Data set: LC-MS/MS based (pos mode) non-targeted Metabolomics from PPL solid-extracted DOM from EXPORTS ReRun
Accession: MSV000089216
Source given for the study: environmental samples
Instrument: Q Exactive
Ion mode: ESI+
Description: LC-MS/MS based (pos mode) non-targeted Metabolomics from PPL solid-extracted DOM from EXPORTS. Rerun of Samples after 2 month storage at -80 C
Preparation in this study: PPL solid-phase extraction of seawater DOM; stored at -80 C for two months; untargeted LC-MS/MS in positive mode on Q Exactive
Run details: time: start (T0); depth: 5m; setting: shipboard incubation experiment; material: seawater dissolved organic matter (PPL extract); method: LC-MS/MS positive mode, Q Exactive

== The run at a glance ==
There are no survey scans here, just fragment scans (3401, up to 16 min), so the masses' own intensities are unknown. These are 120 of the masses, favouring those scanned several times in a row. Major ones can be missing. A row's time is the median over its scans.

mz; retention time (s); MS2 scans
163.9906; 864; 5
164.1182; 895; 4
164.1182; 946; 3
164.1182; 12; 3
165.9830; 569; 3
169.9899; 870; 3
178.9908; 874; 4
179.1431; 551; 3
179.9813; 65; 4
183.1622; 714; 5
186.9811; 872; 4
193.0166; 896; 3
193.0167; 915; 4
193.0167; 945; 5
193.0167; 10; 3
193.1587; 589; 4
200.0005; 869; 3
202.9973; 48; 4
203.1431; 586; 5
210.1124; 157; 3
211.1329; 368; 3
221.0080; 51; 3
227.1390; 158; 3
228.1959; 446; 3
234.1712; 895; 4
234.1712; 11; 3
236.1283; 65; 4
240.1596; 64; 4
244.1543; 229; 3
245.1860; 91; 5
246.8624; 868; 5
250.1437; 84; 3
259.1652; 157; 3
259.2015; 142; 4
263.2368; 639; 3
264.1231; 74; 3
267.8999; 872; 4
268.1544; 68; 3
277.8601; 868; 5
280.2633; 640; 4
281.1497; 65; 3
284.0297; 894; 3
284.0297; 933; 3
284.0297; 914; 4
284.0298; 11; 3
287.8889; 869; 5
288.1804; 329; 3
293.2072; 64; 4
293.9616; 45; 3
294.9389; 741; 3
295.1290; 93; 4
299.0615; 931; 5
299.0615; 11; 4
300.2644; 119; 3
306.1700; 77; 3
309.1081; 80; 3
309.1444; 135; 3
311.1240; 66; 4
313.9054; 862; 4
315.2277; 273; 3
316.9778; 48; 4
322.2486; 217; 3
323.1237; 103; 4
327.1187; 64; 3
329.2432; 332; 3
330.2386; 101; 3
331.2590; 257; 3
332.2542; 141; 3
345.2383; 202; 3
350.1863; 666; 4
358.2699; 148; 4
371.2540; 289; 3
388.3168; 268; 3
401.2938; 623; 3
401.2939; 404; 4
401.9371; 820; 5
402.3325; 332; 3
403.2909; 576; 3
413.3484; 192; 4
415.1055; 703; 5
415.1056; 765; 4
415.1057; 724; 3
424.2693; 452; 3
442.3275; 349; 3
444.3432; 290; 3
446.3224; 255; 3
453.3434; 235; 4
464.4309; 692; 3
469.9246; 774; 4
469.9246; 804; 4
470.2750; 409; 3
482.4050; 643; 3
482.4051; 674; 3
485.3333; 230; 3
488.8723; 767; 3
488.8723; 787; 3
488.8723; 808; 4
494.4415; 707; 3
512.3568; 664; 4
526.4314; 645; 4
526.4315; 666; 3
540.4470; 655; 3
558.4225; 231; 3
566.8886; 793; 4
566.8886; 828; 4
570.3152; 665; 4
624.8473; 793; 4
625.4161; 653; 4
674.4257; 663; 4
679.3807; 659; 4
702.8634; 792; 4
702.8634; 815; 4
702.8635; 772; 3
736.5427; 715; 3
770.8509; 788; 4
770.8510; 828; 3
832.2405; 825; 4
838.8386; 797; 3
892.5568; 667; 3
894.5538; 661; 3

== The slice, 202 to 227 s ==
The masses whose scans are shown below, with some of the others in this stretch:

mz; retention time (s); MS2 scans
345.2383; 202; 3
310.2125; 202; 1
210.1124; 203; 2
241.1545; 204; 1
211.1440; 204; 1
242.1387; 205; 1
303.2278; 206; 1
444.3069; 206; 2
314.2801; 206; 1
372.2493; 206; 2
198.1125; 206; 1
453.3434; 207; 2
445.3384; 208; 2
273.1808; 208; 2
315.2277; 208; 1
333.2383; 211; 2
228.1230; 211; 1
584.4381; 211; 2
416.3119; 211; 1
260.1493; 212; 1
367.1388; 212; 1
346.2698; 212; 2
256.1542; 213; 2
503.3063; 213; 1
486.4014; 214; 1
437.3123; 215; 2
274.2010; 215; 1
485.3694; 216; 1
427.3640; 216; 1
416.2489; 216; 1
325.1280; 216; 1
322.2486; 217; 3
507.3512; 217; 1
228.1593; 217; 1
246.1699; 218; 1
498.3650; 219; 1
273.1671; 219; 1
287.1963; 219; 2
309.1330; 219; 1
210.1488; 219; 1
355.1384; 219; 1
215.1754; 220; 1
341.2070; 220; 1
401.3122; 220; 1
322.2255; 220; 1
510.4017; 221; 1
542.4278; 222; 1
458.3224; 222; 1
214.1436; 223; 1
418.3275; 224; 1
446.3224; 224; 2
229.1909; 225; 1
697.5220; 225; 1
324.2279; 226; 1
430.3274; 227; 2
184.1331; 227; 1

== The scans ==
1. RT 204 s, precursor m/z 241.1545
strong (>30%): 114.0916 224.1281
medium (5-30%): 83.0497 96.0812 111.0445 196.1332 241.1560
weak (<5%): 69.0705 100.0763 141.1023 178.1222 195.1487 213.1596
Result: Composition C12H21N2O3+; not identified further. Confidence 1.00.
Structure candidates for C12H20N2O3 [M+H]+, most likely first:
O=C1CCCCC(=O)NC(=O)CCCCCN1 (in silico), p=0.13
something else, p=0.87
Assigned peaks:
69.0705: C5H9+
83.0497: C5H7O+
96.0812: C6H10N+
100.0763: C5H10NO+
111.0445: C6H7O2+
114.0916: C6H12NO+
196.1332: C11H18NO2+ loss of CH3NO
224.1281: C12H18NO3+ loss of NH3
241.1560: C12H21N2O3+ (precursor)

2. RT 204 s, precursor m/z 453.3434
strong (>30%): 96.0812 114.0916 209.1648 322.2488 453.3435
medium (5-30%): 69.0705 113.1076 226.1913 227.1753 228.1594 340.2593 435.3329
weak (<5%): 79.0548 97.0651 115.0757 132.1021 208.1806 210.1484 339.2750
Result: Composition C24H45N4O4+; not identified further. Confidence 0.99. Class: Lactams.
Assigned peaks:
69.0705: C5H9+
96.0812: C6H10N+
113.1076: C6H13N2+
114.0916: C6H12NO+
209.1648: C12H21N2O+
226.1913: C12H24N3O+
227.1753: C12H23N2O2+
228.1594: C12H22NO3+
322.2488: C18H32N3O2+
340.2593: C18H34N3O3+
435.3329: C24H43N4O3+ loss of H2O
453.3435: C24H45N4O4+ (precursor)

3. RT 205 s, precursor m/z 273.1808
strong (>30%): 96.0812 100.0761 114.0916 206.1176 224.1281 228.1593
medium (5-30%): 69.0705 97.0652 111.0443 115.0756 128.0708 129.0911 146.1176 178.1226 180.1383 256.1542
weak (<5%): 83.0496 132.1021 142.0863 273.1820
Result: Composition C13H25N2O4+; not identified further. Confidence 1.00.
Assigned peaks:
69.0705: C5H9+
96.0812: C6H10N+
97.0652: C6H9O+
100.0761: C5H10NO+
111.0443: C6H7O2+
114.0916: C6H12NO+
115.0756: C6H11O2+
128.0708: C6H10NO2+
129.0911: C7H13O2+
132.1021: C6H14NO2+
146.1176: C7H16NO2+
178.1226: C11H16NO+
180.1383: C11H18NO+ loss of C2H7NO3
206.1176: C12H16NO2+
224.1281: C12H18NO3+
228.1593: C12H22NO3+ loss of CH3NO
256.1542: C13H22NO4+ loss of NH3
273.1820: C13H25N2O4+ (precursor)

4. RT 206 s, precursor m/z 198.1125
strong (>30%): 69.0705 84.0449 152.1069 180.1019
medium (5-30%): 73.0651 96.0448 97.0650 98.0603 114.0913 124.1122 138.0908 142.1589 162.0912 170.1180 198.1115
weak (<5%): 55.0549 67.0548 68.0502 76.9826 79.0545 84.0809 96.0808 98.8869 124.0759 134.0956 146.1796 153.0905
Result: Composition C10H16NO3+; not identified further. Confidence 1.00.
Assigned peaks:
69.0705: C5H9+
73.0651: C4H9O+
84.0449: C4H6NO+
96.0448: C5H6NO+
96.0808: C6H10N+
97.0650: C6H9O+
98.0603: C5H8NO+
114.0913: C6H12NO+ loss of C4H4O2
124.0759: C7H10NO+ loss of C3H6O2
124.1122: C8H14N+ loss of C2H2O3
138.0908: C8H12NO+ loss of C2H4O2
152.1069: C9H14NO+ loss of CH2O2
162.0912: C10H12NO+ loss of 2 H2O
170.1180: C9H16NO2+ loss of CO
180.1019: C10H14NO2+ loss of H2O
198.1115: C10H16NO3+ (precursor)

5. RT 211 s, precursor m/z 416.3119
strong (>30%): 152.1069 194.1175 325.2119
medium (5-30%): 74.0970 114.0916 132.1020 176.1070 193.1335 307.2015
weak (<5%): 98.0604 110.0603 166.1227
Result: Small ions: 152.1069 C9H14NO+, 132.1020 C6H14NO2+, 114.0916 C6H12NO+, 74.0970 C4H12N+. No formula scored well. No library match.

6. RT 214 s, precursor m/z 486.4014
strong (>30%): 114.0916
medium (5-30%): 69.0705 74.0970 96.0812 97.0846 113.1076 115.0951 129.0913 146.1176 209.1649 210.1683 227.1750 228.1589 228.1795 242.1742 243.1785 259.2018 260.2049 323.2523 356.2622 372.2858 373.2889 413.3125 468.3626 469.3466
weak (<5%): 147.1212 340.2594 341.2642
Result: Small ions: 146.1176 C7H16NO2+, 129.0913 C7H13O2+, 114.0916 C6H12NO+, 113.1076 C6H13N2+, 96.0812 C6H10N+, 74.0970 C4H12N+, 69.0705 C5H9+. No formula scored well. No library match.

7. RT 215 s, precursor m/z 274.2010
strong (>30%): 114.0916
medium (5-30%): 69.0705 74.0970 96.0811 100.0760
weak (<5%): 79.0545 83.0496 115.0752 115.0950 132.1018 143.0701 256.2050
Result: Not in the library, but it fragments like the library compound (CCCCCCCCC(=O)NCCCCCC(=O)O) offset by +1.9793 = +O -CH2. 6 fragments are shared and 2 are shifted. Formula C14H27NO4, [M+H]+. The link is tentative.
Assigned peaks:
69.0705: C5H9+
79.0545: C6H7+
83.0496: C5H7O+
96.0811: C6H10N+
114.0916: C6H12NO+
132.1018: C6H14NO2+

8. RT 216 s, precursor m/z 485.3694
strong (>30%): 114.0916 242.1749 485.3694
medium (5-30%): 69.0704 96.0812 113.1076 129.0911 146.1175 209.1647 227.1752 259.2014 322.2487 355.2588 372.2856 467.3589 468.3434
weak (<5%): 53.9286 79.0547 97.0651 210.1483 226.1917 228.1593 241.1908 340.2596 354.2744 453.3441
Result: Ion C25H49N4O5+, likely [M+H]+ of C25H48N4O5; structure open. Confidence 1.00. Class: Carboxylic acids and derivatives.
Structure candidates for C25H48N4O5 [M+H]+, most likely first:
COC(=O)CCCCCNC(=O)CCCCCNC(=O)CCCCCNC(=O)CCCCCN (in silico), p=0.21
something else, p=0.79
Assigned peaks:
69.0704: C5H9+
96.0812: C6H10N+
97.0651: C6H9O+
113.1076: C6H13N2+
114.0916: C6H12NO+
129.0911: C7H13O2+
146.1175: C7H16NO2+
209.1647: C12H21N2O+
226.1917: C12H24N3O+
227.1752: C12H23N2O2+
228.1593: C12H22NO3+
241.1908: C13H25N2O2+
242.1749: C13H24NO3+
259.2014: C13H27N2O3+
340.2596: C18H34N3O3+
372.2856: C19H38N3O4+
453.3441: C24H45N4O4+ loss of CH4O
467.3589: C25H47N4O4+ loss of H2O
468.3434: C25H46N3O5+ loss of NH3
485.3694: C25H49N4O5+ (precursor)

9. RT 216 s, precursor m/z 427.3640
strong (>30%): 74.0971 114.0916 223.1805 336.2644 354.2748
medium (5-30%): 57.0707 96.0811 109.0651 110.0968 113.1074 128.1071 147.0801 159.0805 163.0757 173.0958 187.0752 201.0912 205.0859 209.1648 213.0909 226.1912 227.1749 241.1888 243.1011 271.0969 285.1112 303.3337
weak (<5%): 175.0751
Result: Small ions: 159.0805 C11H11O+, 128.1071 C7H14NO+, 114.0916 C6H12NO+, 113.1074 C6H13N2+, 110.0968 C7H12N+, 109.0651 C7H9O+, 96.0811 C6H10N+, 74.0971 C4H12N+. No formula scored well. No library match.

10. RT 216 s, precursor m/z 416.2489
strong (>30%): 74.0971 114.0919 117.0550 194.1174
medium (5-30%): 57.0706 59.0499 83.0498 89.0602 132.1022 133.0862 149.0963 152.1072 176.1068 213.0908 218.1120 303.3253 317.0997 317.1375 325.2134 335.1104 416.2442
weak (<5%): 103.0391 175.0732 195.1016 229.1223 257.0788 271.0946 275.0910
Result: Composition C17H38NO10+; not identified further. Confidence 0.93.
Assigned peaks:
57.0706: C4H9+
59.0499: C3H7O+
83.0498: C5H7O+
89.0602: C4H9O2+
103.0391: C4H7O3+
117.0550: C5H9O3+
133.0862: C6H13O3+
149.0963: C10H13O+
152.1072: C9H14NO+
176.1068: C11H14NO+
194.1174: C11H16NO2+
195.1016: C11H15O3+
213.0908: C14H13O2+

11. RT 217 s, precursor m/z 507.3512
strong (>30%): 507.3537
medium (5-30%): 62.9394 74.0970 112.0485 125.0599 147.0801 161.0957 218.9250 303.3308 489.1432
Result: Elutes with scan 8, and the two masses fit one molecule, C25H48N4O5, as [M+H]+ there and [M+Na]+ here. That would make the ion C25H48N4NaO5+.

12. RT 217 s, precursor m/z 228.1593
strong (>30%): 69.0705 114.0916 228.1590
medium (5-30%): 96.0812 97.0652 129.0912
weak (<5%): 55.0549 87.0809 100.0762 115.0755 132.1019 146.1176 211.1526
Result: Composition C12H22NO3+; not identified further. Confidence 1.00.
Assigned peaks:
69.0705: C5H9+
96.0812: C6H10N+
97.0652: C6H9O+
114.0916: C6H12NO+
129.0912: C7H13O2+ loss of C5H9NO
228.1590: C12H22NO3+ (precursor)

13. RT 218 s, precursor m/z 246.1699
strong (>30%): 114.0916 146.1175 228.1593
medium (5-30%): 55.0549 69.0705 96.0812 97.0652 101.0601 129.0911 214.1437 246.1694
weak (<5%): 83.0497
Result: Composition C12H24NO4+; not identified further. Confidence 1.00.
Assigned peaks:
55.0549: C4H7+
69.0705: C5H9+
83.0497: C5H7O+
96.0812: C6H10N+
97.0652: C6H9O+
101.0601: C5H9O2+
114.0916: C6H12NO+
129.0911: C7H13O2+
146.1175: C7H16NO2+
214.1437: C11H20NO3+ loss of CH4O
228.1593: C12H22NO3+ loss of H2O
246.1694: C12H24NO4+ (precursor)

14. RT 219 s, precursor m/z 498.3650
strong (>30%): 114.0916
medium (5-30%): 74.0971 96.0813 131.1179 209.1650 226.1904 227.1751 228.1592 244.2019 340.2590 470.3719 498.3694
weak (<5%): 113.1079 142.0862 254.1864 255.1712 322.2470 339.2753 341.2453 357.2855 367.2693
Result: Ion C25H48N5O5+, likely [M+H]+ of C25H47N5O5; structure open. Confidence 0.85.
Structure candidates for C25H47N5O5 [M+H]+, most likely first:
NC(=O)CCCCCNC(=O)CCCCCNC(=O)CCCCCNC(=O)CCCCCNC=O (in silico), p=0.18
something else, p=0.82
Assigned peaks:
74.0971: C4H12N+
96.0813: C6H10N+
114.0916: C6H12NO+
131.1179: C6H15N2O+
209.1650: C12H21N2O+
228.1592: C12H22NO3+
244.2019: C12H26N3O2+
341.2453: C18H33N2O4+
470.3719: C24H48N5O4+ loss of CO
498.3694: C25H48N5O5+ (precursor)

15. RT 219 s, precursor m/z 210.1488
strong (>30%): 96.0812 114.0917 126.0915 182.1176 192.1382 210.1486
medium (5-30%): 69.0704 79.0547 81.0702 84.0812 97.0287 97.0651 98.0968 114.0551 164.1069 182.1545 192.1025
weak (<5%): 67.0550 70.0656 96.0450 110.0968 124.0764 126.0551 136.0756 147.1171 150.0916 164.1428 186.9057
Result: Composition C12H20NO2+; not identified further. Confidence 1.00.
Assigned peaks:
69.0704: C5H9+
70.0656: C4H8N+
79.0547: C6H7+
81.0702: C6H9+
84.0812: C5H10N+
96.0450: C5H6NO+
96.0812: C6H10N+
97.0287: C5H5O2+
97.0651: C6H9O+
98.0968: C6H12N+
114.0551: C5H8NO2+ loss of C7H12
114.0917: C6H12NO+ loss of C6H8O
124.0764: C7H10NO+ loss of C5H10O
126.0551: C6H8NO2+ loss of C6H12
126.0915: C7H12NO+ loss of C5H8O
150.0916: C9H12NO+ loss of C3H8O
164.1069: C10H14NO+ loss of C2H6O
182.1176: C10H16NO2+ loss of C2H4
182.1545: C11H20NO+ loss of CO
192.1382: C12H18NO+ loss of H2O
210.1486: C12H20NO2+ (precursor)

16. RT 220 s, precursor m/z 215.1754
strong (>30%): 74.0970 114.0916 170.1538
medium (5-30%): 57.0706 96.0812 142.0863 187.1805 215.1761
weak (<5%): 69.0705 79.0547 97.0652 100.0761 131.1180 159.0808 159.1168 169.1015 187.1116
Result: Ion C11H23N2O2+, likely [M+H]+ of C11H22N2O2; structure open. Confidence 0.99. Class: Carboxylic acids and derivatives.
Assigned peaks:
57.0706: C4H9+
74.0970: C4H12N+
79.0547: C6H7+
96.0812: C6H10N+
114.0916: C6H12NO+
142.0863: C7H12NO2+ loss of C4H11N
170.1538: C10H20NO+ loss of CH3NO
187.1805: C10H23N2O+ loss of CO
215.1761: C11H23N2O2+ (precursor)

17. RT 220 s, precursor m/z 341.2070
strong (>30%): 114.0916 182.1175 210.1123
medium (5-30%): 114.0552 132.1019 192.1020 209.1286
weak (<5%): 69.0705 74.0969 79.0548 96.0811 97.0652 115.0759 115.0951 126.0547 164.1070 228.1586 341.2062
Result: Ion C17H29N2O5+, likely [M+H]+ of C17H28N2O5; structure open. Confidence 0.91.
Assigned peaks:
69.0705: C5H9+
96.0811: C6H10N+
114.0552: C5H8NO2+
114.0916: C6H12NO+
132.1019: C6H14NO2+
164.1070: C10H14NO+
182.1175: C10H16NO2+
192.1020: C11H14NO2+
209.1286: C11H17N2O2+
210.1123: C11H16NO3+
341.2062: C17H29N2O5+ (precursor)

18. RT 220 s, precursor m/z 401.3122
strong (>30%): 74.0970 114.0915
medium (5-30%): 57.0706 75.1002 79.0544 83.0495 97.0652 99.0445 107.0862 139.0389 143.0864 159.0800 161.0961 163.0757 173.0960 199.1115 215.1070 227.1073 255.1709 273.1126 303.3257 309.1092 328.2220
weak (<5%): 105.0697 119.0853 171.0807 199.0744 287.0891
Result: Small ions: 161.0961 C11H13O+, 143.0864 C11H11+, 139.0389 C7H7O3+, 114.0915 C6H12NO+, 107.0862 C8H11+, 99.0445 C5H7O2+, 97.0652 C6H9O+, 83.0495 C5H7O+, 79.0544 C6H7+, 74.0970 C4H12N+, 57.0706 C4H9+. Ranked ion formulas (unconfirmed): C20H41N4O4+, score 0.31. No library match.

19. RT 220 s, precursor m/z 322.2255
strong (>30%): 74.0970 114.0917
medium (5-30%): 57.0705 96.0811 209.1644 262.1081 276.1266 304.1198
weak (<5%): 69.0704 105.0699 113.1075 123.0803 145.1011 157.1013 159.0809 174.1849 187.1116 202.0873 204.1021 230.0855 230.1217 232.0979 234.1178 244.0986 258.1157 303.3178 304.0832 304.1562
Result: Small ions: 114.0917 C6H12NO+, 96.0811 C6H10N+, 74.0970 C4H12N+, 57.0705 C4H9+. Ranked ion formulas (unconfirmed): C15H33ClN3O2+, score 0.08. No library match.

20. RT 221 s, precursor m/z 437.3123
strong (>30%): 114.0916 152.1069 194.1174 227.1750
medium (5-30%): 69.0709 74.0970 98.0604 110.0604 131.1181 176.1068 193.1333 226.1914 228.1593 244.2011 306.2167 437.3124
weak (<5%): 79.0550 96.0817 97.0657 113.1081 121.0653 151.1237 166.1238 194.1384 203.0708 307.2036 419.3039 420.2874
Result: Tentative composition C23H41N4O4+. Confidence 0.87.
Assigned peaks:
69.0709: C5H9+
74.0970: C4H12N+
96.0817: C6H10N+
98.0604: C5H8NO+
110.0604: C6H8NO+
114.0916: C6H12NO+
131.1181: C6H15N2O+
152.1069: C9H14NO+
166.1238: C10H16NO+
176.1068: C11H14NO+
193.1333: C11H17N2O+
194.1174: C11H16NO2+
226.1914: C12H24N3O+
227.1750: C12H23N2O2+
228.1593: C12H22NO3+
437.3124: C23H41N4O4+ (precursor)

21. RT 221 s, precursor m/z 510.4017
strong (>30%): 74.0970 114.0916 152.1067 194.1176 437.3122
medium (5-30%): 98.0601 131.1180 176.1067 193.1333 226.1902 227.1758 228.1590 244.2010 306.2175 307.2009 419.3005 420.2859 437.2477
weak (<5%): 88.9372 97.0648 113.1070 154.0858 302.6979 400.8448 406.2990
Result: Small ions: 131.1180 C6H15N2O+, 114.0916 C6H12NO+, 98.0601 C5H8NO+, 74.0970 C4H12N+. No formula scored well. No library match.

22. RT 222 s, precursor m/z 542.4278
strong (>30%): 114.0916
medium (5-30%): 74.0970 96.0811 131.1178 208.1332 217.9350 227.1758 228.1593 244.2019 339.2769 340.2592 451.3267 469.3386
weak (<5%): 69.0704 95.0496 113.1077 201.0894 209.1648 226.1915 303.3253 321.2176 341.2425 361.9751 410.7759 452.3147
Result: Small ions: 131.1178 C6H15N2O+, 114.0916 C6H12NO+, 96.0811 C6H10N+, 74.0970 C4H12N+. Ranked ion formulas (unconfirmed): C28H56N5O5+, score 0.17. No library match.

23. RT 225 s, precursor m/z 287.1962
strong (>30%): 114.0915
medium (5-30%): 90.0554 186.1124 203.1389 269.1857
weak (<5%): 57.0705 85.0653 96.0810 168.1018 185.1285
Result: Level 3: related to the [M+H]+ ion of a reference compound, CCCCC(=O)NCCCCCC(=O)O, with +C3H5NO (+71.0371 Da). (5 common, 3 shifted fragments) Ion C14H27N2O4+, neutral C14H26N2O4. The formula is firmer than the structure.
Assigned peaks:
57.0705: C4H9+
85.0653: C5H9O+
96.0810: C6H10N+
114.0915: C6H12NO+
168.1018: C9H14NO2+
185.1285: C9H17N2O2+
203.1389: C9H19N2O3+ loss of C5H8O

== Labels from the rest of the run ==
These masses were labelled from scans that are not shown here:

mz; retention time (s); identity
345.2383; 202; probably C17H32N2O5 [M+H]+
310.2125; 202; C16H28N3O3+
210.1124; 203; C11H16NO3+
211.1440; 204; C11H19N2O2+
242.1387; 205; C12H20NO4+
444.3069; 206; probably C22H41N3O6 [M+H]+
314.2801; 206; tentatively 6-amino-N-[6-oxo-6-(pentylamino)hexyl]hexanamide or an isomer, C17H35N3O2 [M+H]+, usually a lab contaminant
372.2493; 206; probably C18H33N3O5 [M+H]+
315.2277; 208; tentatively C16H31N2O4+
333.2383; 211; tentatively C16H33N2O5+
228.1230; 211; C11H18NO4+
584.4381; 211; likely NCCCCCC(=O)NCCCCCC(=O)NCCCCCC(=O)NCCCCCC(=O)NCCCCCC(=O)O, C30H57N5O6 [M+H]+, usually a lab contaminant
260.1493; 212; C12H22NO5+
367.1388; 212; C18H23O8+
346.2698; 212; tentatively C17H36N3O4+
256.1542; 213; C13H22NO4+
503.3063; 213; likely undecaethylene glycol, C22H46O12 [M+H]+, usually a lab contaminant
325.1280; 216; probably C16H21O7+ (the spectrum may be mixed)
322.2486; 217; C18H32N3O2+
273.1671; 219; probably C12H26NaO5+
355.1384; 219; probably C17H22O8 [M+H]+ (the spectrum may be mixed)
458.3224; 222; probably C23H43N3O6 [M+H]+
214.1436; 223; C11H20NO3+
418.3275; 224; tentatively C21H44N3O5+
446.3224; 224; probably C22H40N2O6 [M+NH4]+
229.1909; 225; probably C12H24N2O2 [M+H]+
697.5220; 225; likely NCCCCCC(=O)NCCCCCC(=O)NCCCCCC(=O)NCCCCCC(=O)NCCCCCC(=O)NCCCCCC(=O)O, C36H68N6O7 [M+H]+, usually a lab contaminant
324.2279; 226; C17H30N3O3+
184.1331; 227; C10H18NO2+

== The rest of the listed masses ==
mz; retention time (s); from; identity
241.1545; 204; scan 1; C12H21N2O3+
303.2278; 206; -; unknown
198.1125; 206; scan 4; C10H16NO3+
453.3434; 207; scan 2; C24H45N4O4+
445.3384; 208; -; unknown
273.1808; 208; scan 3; C13H25N2O4+
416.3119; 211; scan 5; unknown
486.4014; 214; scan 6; unknown
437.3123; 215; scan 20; tentatively C23H41N4O4+
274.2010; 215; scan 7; probably C14H27NO4 [M+H]+
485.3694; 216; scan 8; probably C25H48N4O5 [M+H]+
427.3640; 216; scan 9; unknown
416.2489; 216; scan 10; C17H38NO10+
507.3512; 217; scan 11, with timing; probably [M+Na]+ of the molecule that gives 485.3694 (C25H48N4O5)
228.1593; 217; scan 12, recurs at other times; C12H22NO3+ (perhaps background, or a peak's tail)
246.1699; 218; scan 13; C12H24NO4+
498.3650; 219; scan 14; probably C25H47N5O5 [M+H]+
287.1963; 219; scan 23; probably C14H26N2O4 [M+H]+
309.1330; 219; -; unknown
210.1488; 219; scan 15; C12H20NO2+
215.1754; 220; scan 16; probably C11H22N2O2 [M+H]+
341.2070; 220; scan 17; probably C17H28N2O5 [M+H]+
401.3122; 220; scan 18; unknown
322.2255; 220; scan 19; unknown
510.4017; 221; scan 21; unknown
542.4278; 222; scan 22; unknown
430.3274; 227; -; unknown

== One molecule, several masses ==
- At 216 s, 2 masses probably come from one molecule, C25H48N4O5: 485.3694 [M+H]+ and 507.3512 [M+Na]+.